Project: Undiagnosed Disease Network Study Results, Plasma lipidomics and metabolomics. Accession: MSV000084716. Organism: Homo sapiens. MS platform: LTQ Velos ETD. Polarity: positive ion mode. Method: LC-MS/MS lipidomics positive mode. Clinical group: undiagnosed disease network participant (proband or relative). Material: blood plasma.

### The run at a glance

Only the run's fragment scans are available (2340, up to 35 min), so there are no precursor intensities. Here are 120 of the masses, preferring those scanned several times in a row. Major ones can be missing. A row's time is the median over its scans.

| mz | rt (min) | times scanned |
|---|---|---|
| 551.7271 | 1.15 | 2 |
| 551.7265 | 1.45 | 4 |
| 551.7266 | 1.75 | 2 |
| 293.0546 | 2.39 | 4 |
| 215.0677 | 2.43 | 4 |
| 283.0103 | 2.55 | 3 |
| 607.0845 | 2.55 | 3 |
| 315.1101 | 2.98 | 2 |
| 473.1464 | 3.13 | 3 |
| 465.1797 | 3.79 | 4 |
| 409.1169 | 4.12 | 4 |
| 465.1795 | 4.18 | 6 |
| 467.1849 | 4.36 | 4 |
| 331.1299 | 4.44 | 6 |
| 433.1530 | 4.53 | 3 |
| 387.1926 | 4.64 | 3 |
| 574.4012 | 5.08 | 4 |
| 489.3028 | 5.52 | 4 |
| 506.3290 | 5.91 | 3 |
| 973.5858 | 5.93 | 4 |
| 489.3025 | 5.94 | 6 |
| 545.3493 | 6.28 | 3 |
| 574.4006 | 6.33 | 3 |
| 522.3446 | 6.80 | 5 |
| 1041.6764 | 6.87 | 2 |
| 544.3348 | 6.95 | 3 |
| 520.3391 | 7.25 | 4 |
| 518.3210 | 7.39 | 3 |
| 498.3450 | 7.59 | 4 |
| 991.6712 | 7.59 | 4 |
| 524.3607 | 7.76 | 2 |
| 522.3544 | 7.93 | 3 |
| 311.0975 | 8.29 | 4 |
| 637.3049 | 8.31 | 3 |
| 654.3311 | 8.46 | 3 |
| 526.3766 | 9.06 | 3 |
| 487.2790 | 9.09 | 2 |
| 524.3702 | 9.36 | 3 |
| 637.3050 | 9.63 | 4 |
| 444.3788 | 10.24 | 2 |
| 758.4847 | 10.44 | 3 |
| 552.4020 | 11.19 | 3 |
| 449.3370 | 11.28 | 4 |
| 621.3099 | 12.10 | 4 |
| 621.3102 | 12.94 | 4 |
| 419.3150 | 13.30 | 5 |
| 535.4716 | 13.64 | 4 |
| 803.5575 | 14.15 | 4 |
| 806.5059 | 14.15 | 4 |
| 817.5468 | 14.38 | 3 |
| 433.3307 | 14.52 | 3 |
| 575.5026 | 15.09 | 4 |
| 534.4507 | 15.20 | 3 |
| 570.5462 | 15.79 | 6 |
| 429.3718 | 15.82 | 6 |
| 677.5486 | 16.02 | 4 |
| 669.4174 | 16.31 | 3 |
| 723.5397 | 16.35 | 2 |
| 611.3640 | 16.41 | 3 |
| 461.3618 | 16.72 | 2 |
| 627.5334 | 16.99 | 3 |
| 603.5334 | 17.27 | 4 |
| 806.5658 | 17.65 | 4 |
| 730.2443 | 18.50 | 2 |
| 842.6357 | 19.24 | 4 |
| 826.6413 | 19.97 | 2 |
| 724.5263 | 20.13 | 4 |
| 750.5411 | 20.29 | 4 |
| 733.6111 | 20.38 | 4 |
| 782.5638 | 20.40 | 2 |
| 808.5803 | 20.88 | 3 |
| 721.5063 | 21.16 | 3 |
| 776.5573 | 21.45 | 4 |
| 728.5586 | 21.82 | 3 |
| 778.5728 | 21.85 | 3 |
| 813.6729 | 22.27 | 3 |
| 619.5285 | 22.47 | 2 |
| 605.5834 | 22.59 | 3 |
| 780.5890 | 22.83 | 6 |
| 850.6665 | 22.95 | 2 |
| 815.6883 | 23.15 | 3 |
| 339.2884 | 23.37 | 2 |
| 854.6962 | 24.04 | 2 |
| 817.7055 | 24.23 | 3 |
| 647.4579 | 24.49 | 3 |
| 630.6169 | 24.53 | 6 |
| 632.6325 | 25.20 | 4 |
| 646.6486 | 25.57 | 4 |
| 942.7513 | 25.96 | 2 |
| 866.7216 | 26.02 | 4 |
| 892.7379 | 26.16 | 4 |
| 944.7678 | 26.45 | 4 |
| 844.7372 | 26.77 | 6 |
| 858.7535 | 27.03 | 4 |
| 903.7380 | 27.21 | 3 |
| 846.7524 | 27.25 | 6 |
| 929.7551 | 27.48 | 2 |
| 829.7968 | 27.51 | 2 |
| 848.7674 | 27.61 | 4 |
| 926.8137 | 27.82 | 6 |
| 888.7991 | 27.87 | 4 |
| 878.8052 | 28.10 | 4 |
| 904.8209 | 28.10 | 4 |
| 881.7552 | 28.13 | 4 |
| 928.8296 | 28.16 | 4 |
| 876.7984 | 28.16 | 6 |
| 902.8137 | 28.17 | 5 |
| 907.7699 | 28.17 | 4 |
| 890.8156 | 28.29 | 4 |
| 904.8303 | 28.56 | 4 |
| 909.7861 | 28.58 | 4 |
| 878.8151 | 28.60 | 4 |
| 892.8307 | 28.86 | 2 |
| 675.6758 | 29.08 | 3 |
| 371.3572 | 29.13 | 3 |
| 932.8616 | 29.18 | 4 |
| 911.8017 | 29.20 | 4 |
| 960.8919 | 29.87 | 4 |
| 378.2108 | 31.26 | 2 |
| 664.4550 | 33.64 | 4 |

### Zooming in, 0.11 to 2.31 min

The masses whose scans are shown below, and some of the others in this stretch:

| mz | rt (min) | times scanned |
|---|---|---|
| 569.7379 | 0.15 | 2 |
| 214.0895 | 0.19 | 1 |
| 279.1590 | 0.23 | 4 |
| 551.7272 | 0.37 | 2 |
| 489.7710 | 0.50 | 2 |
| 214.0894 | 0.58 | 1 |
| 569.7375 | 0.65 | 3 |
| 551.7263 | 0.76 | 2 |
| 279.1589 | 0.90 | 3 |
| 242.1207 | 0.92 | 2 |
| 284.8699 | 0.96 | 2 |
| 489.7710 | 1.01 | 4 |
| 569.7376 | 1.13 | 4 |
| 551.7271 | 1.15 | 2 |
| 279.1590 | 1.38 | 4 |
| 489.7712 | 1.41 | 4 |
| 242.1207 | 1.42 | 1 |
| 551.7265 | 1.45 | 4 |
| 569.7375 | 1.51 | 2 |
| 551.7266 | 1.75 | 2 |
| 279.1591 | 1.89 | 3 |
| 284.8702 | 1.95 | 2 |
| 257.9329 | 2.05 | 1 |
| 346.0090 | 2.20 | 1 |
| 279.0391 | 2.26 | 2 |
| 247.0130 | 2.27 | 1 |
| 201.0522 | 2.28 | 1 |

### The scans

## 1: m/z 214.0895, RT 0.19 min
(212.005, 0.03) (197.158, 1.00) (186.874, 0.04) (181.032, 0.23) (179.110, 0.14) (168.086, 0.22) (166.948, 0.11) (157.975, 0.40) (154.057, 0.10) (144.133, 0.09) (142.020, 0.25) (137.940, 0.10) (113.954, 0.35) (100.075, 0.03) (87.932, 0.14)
Ion formula probably C10H16NO2S+. This scan alone may not settle the call. Much of the strong signal is not assigned to this ion.

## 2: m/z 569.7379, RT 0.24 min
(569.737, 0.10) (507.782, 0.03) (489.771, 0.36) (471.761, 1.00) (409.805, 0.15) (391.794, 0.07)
Likely inorganic or metal-containing ion. Estimated probability 0.80.

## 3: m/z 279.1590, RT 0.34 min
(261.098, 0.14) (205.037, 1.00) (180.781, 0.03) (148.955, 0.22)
Composition C16H23O4+; not identified further. This scan alone may not settle the call. Much of the strong signal is not assigned to this ion.

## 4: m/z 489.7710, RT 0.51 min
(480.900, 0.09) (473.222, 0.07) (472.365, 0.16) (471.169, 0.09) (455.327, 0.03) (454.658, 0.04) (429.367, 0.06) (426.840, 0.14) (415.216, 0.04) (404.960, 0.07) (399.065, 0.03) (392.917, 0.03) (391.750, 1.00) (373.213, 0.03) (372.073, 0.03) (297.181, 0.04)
Likely inorganic or metal-containing ion. This scan alone may not settle the call. Estimated probability 0.78.

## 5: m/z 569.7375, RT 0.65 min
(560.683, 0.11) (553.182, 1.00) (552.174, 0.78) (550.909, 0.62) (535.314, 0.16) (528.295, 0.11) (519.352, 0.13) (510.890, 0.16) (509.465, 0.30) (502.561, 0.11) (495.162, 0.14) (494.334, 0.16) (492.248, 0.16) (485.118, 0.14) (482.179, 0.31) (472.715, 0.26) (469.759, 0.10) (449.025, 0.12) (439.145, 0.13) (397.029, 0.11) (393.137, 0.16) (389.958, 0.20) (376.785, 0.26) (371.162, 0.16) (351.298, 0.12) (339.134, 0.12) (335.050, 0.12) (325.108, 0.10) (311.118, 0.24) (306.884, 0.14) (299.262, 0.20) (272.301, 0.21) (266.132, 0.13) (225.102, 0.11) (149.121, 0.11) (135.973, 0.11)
Likely inorganic or metal-containing ion. This scan alone may not settle the call. Estimated probability 0.77.

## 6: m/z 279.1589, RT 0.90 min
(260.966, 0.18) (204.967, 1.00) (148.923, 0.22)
Ion formula probably C16H23O4+. This scan alone may not settle the call. Much of the strong signal is not assigned to this ion.

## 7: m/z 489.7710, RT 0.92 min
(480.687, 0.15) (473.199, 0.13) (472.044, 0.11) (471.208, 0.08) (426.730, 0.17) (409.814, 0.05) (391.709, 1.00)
Likely inorganic or metal-containing ion. This scan alone may not settle the call. Estimated probability 0.78.

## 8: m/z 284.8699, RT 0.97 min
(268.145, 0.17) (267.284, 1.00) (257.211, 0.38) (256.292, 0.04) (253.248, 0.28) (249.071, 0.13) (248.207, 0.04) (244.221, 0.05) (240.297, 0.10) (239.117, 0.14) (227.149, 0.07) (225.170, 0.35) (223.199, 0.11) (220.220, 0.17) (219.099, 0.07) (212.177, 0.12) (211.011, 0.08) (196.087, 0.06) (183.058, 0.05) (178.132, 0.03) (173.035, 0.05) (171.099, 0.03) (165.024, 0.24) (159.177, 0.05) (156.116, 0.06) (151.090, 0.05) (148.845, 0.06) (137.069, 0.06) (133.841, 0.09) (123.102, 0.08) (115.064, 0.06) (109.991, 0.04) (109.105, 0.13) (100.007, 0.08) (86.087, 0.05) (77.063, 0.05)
Likely inorganic or metal-containing ion. This scan alone may not settle the call. Estimated probability 0.78.

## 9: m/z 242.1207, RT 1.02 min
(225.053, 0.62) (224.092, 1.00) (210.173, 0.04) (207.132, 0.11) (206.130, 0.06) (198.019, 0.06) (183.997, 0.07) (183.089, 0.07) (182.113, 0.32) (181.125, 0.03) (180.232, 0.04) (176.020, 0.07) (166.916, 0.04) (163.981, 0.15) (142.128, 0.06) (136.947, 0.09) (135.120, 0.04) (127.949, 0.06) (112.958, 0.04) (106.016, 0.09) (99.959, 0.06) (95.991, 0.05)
Ion formula probably C12H20NO2S+. This scan alone may not settle the call. Much of the strong signal is not assigned to this ion.

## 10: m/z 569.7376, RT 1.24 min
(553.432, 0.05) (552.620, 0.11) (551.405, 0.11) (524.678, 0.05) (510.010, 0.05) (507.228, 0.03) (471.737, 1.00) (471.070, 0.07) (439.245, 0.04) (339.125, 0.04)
Likely inorganic or metal-containing ion. This scan alone may not settle the call. Estimated probability 0.78.

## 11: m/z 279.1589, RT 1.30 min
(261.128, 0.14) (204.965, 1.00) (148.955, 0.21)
Ion formula probably C16H23O4+. This scan alone may not settle the call. Much of the strong signal is not assigned to this ion.

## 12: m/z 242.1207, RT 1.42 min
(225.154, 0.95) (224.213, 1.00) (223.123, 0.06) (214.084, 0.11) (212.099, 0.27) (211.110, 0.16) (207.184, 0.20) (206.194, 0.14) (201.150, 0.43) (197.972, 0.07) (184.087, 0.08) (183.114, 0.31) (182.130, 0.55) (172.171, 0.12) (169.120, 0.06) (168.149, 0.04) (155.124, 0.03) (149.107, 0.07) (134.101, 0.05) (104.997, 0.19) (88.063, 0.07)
Ion formula probably C12H20NO2S+. This scan alone may not settle the call. Much of the strong signal is not assigned to this ion.

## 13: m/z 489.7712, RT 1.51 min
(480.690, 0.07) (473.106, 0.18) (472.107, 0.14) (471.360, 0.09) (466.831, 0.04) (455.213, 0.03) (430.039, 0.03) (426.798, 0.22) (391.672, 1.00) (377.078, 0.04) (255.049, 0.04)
Likely inorganic or metal-containing ion. This scan alone may not settle the call. Estimated probability 0.78.

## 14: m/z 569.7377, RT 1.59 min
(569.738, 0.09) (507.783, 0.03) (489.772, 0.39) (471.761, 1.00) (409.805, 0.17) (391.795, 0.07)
Likely inorganic or metal-containing ion. Estimated probability 0.80.

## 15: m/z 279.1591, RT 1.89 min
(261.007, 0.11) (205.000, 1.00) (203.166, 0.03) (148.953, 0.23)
Ion formula probably C16H23O4+. This scan alone may not settle the call. Much of the strong signal is not assigned to this ion.

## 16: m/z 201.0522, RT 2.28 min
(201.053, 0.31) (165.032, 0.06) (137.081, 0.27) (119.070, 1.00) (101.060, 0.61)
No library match. Candidate ion formulas, none certain: C5H14O6P+ 0.48. Small ions: 137.081 C5H13O4+, 119.070 C5H11O3+, 101.060 C5H9O2+.

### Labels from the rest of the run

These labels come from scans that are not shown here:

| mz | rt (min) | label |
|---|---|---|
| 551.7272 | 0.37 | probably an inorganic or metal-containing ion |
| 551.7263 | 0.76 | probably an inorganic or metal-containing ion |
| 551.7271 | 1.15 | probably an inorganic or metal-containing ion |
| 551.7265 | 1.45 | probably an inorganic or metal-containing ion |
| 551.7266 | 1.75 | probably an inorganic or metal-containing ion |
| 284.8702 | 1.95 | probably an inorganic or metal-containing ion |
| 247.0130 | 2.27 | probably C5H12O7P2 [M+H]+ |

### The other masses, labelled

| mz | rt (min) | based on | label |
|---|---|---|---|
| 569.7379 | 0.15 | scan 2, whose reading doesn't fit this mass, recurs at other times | not assigned (perhaps background, or a peak's tail) |
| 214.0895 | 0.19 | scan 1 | tentatively C10H16NO2S+ (the spectrum may be mixed) |
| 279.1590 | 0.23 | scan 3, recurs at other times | probably C16H23O4+ (the spectrum may be mixed) (perhaps background, or a peak's tail) |
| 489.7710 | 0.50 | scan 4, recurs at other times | probably an inorganic or metal-containing ion (perhaps background, or a peak's tail) |
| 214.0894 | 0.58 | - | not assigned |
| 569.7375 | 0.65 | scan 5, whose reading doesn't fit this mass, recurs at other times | not assigned (perhaps background, or a peak's tail) |
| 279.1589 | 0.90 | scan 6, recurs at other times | tentatively C16H23O4+ (the spectrum may be mixed) (perhaps background, or a peak's tail) |
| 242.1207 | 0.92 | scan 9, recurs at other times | tentatively C12H20NO2S+ (the spectrum may be mixed) (perhaps background, or a peak's tail) |
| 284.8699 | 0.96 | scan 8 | probably an inorganic or metal-containing ion |
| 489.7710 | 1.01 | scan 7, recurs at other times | probably an inorganic or metal-containing ion (perhaps background, or a peak's tail) |
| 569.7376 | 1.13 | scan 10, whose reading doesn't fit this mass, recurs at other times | not assigned (perhaps background, or a peak's tail) |
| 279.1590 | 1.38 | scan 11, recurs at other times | tentatively C16H23O4+ (the spectrum may be mixed) (perhaps background, or a peak's tail) |
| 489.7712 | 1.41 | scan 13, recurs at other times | probably an inorganic or metal-containing ion (perhaps background, or a peak's tail) |
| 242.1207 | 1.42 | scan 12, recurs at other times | tentatively C12H20NO2S+ (the spectrum may be mixed) (perhaps background, or a peak's tail) |
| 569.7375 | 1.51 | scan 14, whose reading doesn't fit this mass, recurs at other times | not assigned (perhaps background, or a peak's tail) |
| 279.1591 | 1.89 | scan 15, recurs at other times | tentatively C16H23O4+ (the spectrum may be mixed) (perhaps background, or a peak's tail) |
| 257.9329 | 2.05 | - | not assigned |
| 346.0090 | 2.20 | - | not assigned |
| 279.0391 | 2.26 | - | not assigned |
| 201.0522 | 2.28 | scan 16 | not assigned |